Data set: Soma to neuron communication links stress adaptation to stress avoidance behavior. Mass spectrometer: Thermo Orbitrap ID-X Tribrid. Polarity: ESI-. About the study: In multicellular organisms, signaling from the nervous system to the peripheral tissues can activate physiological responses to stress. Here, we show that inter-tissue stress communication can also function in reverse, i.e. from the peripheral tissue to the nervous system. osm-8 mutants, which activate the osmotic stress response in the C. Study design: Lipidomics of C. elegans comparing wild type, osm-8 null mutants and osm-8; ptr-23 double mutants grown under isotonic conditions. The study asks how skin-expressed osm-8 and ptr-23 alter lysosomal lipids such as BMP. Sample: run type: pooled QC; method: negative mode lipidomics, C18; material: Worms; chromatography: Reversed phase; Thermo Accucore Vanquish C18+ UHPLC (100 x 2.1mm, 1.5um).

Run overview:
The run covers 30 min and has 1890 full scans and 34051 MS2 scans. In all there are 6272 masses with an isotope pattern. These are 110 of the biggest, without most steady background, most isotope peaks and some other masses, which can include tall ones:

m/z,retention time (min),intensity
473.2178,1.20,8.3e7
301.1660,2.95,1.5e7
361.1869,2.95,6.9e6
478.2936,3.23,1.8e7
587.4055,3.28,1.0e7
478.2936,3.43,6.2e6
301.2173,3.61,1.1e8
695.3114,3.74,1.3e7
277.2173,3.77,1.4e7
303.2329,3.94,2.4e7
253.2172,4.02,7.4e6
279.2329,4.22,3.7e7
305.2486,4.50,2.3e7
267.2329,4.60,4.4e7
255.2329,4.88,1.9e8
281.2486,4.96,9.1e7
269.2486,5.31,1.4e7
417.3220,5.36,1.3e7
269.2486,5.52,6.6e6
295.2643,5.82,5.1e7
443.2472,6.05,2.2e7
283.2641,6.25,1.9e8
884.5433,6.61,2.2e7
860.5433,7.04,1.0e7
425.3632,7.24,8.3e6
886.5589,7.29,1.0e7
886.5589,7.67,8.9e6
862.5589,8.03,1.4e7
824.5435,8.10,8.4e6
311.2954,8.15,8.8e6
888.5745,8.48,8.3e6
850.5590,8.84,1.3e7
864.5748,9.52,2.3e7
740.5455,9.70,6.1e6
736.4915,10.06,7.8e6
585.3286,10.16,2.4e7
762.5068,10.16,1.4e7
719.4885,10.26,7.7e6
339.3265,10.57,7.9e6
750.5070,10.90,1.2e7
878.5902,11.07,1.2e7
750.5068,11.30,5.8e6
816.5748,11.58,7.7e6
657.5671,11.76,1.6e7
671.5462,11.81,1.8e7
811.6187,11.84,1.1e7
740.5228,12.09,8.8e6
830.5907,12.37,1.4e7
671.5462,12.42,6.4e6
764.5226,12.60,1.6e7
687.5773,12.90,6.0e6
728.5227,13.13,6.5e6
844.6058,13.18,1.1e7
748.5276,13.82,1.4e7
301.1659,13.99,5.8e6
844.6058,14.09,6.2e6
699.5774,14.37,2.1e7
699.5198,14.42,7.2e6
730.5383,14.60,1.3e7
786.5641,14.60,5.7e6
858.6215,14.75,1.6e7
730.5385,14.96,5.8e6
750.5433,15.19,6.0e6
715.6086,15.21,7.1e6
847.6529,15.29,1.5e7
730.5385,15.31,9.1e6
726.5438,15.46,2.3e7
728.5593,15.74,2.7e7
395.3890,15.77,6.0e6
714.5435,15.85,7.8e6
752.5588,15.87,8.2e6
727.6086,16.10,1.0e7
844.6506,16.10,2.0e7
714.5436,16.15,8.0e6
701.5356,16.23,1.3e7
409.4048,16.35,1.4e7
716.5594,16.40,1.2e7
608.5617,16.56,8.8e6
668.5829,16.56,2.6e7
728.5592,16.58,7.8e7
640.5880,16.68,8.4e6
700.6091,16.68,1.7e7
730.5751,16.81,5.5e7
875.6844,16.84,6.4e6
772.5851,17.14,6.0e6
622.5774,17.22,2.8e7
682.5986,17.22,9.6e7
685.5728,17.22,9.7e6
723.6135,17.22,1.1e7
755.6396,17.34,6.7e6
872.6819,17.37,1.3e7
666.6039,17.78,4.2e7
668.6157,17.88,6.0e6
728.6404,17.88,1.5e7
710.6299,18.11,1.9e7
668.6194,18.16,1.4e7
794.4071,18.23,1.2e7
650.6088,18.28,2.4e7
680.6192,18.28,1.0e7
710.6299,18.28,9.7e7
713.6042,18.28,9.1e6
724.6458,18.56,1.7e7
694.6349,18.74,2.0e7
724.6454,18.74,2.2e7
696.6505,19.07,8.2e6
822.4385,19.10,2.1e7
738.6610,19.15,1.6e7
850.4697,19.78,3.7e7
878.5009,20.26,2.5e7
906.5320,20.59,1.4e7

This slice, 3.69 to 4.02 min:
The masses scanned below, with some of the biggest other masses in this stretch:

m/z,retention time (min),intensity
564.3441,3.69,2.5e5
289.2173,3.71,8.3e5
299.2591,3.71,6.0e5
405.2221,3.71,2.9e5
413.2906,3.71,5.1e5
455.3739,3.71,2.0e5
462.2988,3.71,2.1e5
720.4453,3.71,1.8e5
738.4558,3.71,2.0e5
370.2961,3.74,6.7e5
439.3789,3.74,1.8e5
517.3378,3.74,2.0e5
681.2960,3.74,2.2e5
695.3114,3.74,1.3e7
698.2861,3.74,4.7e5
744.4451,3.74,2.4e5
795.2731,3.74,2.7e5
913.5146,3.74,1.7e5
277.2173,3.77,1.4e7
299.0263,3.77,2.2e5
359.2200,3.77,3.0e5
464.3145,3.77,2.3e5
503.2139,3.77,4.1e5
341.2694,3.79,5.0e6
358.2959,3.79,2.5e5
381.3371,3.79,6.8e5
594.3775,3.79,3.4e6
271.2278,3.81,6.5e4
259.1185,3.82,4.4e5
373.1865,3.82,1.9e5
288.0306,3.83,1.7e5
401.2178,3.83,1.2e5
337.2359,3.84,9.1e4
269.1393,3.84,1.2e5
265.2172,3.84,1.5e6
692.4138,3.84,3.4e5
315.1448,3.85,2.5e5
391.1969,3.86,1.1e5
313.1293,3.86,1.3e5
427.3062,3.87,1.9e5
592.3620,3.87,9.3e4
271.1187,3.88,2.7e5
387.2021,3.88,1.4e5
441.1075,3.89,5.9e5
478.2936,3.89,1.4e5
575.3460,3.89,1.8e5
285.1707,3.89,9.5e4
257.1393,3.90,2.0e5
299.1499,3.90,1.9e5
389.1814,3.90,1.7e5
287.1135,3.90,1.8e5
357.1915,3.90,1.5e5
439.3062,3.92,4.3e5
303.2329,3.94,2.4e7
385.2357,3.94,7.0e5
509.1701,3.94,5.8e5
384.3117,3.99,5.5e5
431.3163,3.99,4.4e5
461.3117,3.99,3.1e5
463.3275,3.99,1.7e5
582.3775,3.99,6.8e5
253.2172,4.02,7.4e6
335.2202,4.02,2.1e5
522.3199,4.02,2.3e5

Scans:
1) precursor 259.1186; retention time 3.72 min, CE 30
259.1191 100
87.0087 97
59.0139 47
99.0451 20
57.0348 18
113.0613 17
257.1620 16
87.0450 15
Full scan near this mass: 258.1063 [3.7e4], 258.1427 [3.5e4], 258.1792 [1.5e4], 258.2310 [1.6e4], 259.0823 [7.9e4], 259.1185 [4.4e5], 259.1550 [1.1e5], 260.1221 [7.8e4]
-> Composition C12H19O6-; not identified further.
Peaks: 259.1191 C12H19O6- (precursor) | 113.0613 C6H9O2- | 99.0451 C5H7O2- | 87.0450 C4H7O2- | 87.0087 C3H3O3- | 59.0139 C2H3O2- | 57.0348 C3H5O-

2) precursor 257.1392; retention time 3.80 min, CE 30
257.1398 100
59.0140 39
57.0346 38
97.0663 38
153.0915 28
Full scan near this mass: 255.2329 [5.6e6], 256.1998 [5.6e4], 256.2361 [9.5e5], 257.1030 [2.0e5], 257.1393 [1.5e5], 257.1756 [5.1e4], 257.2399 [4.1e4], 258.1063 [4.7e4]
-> Composition C13H21O5-; not identified further.
Peaks: 257.1398 C13H21O5- (precursor) | 153.0915 C9H13O2- | 97.0663 C6H9O- | 59.0140 C2H3O2- | 57.0346 C3H5O-

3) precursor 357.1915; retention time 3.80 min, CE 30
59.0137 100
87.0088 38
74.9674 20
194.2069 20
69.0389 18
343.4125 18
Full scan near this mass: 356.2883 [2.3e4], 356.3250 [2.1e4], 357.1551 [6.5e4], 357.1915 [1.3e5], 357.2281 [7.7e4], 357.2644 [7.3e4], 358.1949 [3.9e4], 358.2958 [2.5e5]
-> Best ion formula, uncertain: C18H29O7-. The spectrum may be mixed.
Peaks: 87.0088 C3H3O3- | 59.0137 C2H3O2-

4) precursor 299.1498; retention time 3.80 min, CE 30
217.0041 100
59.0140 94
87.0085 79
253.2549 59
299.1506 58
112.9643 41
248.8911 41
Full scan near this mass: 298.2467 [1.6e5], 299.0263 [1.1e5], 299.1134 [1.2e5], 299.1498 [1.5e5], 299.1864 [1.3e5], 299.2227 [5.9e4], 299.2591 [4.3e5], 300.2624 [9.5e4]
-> Best ion formula, uncertain: C15H23O6-. Another ion of the same compound would help confirm this. The spectrum may be mixed.

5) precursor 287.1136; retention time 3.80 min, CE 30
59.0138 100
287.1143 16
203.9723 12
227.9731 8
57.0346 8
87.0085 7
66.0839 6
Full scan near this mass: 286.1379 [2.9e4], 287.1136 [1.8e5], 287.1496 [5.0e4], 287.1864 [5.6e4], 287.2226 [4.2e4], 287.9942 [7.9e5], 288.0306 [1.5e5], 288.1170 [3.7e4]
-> Best ion formula, uncertain: C13H19O7-.
Peaks: 287.1143 C13H19O7- (precursor) | 87.0085 C3H3O3- | 59.0138 C2H3O2- | 57.0346 C3H5O-

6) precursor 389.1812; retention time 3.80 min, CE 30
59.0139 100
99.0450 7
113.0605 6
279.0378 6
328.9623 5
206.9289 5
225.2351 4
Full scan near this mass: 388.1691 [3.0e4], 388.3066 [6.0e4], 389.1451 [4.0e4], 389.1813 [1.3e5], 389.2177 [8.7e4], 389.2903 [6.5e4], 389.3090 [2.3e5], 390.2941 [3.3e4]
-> Composition C18H29O9-; not identified further.
Peaks: 113.0605 C6H9O2- | 99.0450 C5H7O2- | 59.0139 C2H3O2-

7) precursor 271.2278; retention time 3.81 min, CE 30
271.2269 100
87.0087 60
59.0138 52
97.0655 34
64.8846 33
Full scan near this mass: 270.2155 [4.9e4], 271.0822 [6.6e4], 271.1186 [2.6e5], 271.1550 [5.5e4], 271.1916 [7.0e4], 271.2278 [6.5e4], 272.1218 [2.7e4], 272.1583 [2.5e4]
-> Composition C16H31O3-; not identified further.
Peaks: 271.2269 C16H31O3- (precursor) | 97.0655 C6H9O- | 87.0087 C3H3O3- | 59.0138 C2H3O2-

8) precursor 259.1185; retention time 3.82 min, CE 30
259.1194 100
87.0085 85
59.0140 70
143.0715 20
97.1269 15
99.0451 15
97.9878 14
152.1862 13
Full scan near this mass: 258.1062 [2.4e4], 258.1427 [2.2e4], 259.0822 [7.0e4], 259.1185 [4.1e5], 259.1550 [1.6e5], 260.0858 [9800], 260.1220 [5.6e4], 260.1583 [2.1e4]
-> Composition C12H19O6-; not identified further.
Peaks: 259.1194 C12H19O6- (precursor) | 143.0715 C7H11O3- | 99.0451 C5H7O2- | 87.0085 C3H3O3- | 59.0140 C2H3O2-

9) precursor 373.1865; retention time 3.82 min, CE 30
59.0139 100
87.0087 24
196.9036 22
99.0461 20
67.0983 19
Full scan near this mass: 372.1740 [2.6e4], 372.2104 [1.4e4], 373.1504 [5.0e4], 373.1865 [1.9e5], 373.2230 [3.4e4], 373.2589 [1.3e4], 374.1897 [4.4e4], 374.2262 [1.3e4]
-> Best ion formula, uncertain: C18H29O8-.
Peaks: 99.0461 C5H7O2- | 87.0087 C3H3O3- | 59.0139 C2H3O2-

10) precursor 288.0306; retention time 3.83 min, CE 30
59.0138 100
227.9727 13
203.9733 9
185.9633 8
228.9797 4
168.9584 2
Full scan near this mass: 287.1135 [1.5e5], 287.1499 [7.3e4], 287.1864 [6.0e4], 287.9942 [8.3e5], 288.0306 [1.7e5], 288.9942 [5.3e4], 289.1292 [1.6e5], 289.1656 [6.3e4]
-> Formula candidates: C11H12Cl2N3O2-, score 0.12. The spectrum may be mixed.

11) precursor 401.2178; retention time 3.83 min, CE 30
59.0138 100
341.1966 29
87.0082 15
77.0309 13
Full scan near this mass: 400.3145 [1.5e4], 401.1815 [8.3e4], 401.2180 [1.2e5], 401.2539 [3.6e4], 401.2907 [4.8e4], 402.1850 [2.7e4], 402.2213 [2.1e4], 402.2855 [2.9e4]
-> Composition C20H33O8-; not identified further.
Peaks: 341.1966 C18H29O6- loss of C2H4O2 | 87.0082 C3H3O3- | 59.0138 C2H3O2-

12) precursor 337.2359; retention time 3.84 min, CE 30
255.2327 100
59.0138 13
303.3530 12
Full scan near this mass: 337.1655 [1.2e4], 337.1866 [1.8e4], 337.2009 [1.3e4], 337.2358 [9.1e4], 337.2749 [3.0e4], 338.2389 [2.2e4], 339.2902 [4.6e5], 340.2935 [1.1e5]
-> Best ion formula, uncertain: C18H34NaO4-. Another ion of the same compound would help confirm this.
Peaks: 255.2327 C16H31O2- loss of C2H3NaO2 | 59.0138 C2H3O2-

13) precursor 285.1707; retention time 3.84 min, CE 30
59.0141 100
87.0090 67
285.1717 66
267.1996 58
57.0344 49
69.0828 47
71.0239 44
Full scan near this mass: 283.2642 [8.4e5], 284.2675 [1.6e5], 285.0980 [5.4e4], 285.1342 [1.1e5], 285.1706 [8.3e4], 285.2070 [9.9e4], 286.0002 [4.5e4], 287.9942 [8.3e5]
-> Best ion formula, uncertain: C15H25O5-. The spectrum may be mixed.
Peaks: 285.1717 C15H25O5- (precursor) | 87.0090 C3H3O3- | 59.0141 C2H3O2- | 57.0344 C3H5O-

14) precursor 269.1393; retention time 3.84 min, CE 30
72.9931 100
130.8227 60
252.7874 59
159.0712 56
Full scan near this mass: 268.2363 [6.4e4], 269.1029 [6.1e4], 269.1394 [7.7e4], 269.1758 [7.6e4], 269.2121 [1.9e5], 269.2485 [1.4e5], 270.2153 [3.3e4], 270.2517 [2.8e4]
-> Best ion formula, uncertain: C14H21O5-. This scan alone may not settle the call. The spectrum may be mixed.

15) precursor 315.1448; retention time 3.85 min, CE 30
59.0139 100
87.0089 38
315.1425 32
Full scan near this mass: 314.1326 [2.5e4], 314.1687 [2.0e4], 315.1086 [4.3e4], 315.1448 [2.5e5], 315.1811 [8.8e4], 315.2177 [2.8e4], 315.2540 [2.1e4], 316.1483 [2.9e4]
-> Best ion formula, uncertain: C15H23O7-.
Peaks: 315.1425 C15H23O7- (precursor) | 87.0089 C3H3O3- | 59.0139 C2H3O2-

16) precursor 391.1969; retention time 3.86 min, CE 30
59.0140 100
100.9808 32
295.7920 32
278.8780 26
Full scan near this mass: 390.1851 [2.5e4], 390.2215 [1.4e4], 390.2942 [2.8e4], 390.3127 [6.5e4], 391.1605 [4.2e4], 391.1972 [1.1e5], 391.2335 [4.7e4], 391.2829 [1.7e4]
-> Best ion formula, uncertain: C18H31O9-. The spectrum may be mixed.
Peaks: 59.0140 C2H3O2-

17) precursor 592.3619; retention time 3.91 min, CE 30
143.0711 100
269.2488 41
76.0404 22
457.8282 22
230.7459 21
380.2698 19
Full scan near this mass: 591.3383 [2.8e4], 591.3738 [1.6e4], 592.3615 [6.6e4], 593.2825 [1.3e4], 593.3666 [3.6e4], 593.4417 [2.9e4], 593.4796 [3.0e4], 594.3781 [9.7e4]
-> Formula candidates: C29H55NO9P-, score 0.39.

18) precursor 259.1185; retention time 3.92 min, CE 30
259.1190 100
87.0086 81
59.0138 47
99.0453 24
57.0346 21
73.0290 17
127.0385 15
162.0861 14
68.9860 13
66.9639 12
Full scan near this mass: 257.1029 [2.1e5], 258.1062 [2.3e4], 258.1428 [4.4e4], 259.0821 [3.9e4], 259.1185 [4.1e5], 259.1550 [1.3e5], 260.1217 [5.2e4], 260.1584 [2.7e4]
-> Composition C12H19O6-; not identified further.
Peaks: 259.1190 C12H19O6- (precursor) | 99.0453 C5H7O2- | 87.0086 C3H3O3- | 73.0290 C3H5O2- | 59.0138 C2H3O2- | 57.0346 C3H5O-

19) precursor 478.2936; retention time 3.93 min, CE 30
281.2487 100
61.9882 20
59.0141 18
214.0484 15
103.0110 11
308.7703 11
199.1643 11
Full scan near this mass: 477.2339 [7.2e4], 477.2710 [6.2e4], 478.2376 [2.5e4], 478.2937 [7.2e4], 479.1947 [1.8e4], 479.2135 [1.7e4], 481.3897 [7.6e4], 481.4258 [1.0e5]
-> LPE 18:1, C23H46NO7P, [M-H]-; lysophosphatidylethanolamine by its class-specific fragments. The chain is known only by its carbons and double bonds.
Peaks: 281.2487 C18H33O2- | 214.0484 C5H13NO6P- | 59.0141 C2H3O2-

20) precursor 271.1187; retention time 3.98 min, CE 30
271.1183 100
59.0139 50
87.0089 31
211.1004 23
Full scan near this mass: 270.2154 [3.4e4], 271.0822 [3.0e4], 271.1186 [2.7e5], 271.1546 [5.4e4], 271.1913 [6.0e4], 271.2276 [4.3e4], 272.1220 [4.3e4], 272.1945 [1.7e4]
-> Composition C13H19O6-; not identified further. This scan alone may not settle the call.
Peaks: 271.1183 C13H19O6- (precursor) | 87.0089 C3H3O3- | 59.0139 C2H3O2-

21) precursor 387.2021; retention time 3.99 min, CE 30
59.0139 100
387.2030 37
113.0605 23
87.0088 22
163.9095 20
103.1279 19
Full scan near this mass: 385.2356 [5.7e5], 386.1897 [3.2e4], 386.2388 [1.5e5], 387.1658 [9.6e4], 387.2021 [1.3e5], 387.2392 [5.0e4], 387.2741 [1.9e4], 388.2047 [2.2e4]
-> Best ion formula, uncertain: C19H31O8-. The spectrum may be mixed.
Peaks: 387.2030 C19H31O8- (precursor) | 113.0605 C6H9O2- | 87.0088 C3H3O3- | 59.0139 C2H3O2-

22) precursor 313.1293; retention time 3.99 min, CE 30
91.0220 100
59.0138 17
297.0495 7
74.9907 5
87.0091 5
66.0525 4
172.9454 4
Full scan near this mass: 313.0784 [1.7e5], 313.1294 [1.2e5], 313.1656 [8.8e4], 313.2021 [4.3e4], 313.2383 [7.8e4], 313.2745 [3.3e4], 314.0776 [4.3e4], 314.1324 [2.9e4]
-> Best ion formula, uncertain: C15H21O7-. This scan alone may not settle the call. Much of the strong signal is not assigned to this ion. The spectrum may be mixed.

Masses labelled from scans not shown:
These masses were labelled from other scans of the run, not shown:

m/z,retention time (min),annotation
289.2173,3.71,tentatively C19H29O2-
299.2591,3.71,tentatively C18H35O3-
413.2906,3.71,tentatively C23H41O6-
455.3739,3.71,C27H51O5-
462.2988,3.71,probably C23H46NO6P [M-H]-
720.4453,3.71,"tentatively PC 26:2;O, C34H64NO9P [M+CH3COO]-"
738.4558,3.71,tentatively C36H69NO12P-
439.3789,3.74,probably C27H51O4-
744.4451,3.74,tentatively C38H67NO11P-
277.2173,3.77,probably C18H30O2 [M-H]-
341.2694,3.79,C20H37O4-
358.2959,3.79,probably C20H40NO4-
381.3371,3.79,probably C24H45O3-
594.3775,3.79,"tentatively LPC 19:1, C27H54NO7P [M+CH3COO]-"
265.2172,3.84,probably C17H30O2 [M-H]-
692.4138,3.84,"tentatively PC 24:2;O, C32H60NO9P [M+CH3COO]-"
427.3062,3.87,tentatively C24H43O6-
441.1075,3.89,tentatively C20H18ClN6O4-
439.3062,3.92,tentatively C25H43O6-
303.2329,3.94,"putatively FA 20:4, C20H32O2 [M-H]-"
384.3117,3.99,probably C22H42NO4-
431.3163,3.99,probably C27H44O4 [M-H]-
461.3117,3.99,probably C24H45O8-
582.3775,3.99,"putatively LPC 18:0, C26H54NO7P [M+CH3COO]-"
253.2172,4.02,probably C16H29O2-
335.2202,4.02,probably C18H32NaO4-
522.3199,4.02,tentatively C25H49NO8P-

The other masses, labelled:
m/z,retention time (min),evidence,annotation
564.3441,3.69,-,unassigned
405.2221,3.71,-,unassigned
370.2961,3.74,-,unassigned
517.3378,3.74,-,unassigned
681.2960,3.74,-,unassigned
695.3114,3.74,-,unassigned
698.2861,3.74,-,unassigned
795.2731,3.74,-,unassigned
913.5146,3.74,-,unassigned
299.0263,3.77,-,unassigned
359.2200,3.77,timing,probably [M-H+CH3COONa]- of the molecule that gives 277.2173 (C18H30O2)
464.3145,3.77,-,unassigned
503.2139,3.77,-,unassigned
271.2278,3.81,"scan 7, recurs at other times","C16H31O3- (perhaps background, or a peak's tail)"
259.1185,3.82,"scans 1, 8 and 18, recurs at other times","C12H19O6- (perhaps background, or a peak's tail)"
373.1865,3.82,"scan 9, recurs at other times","tentatively C18H29O8- (perhaps background, or a peak's tail)"
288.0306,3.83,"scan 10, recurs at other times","unassigned (perhaps background, or a peak's tail)"
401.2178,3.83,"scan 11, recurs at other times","C20H33O8- (perhaps background, or a peak's tail)"
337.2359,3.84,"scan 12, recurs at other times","tentatively C18H34NaO4- (perhaps background, or a peak's tail)"
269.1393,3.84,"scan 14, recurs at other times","tentatively C14H21O5- (the spectrum may be mixed) (perhaps background, or a peak's tail)"
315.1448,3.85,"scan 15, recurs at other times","tentatively C15H23O7- (perhaps background, or a peak's tail)"
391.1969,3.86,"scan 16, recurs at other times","tentatively C18H31O9- (the spectrum may be mixed) (perhaps background, or a peak's tail)"
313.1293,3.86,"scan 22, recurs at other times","tentatively C15H21O7- (the spectrum may be mixed) (perhaps background, or a peak's tail)"
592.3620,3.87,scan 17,unassigned
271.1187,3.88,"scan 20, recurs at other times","probably C13H19O6- (perhaps background, or a peak's tail)"
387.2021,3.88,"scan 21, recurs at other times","tentatively C19H31O8- (the spectrum may be mixed) (perhaps background, or a peak's tail)"
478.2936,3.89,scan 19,"LPE 18:1, C23H46NO7P [M-H]-"
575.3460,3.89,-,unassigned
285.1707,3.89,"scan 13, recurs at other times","tentatively C15H25O5- (the spectrum may be mixed) (perhaps background, or a peak's tail)"
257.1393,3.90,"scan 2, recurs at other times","C13H21O5- (perhaps background, or a peak's tail)"
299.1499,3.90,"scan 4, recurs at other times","tentatively C15H23O6- (the spectrum may be mixed) (perhaps background, or a peak's tail)"
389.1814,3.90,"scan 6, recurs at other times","C18H29O9- (perhaps background, or a peak's tail)"
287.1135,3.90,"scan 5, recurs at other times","tentatively C13H19O7- (perhaps background, or a peak's tail)"
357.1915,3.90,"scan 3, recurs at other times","tentatively C18H29O7- (the spectrum may be mixed) (perhaps background, or a peak's tail)"
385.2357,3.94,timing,probably [M-H+CH3COONa]- of the molecule that gives 303.2329 (putatively FA 20:4)
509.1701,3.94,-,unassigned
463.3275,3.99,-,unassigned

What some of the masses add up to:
- At 3.77 min, 2 masses probably come from one molecule, C18H30O2: 277.2173 [M-H]- and 359.2200 [M-H+CH3COONa]-.
- At 3.94 min, 2 masses probably come from one molecule, putatively FA 20:4 (C20H32O2): 303.2329 [M-H]- and 385.2357 [M-H+CH3COONa]-.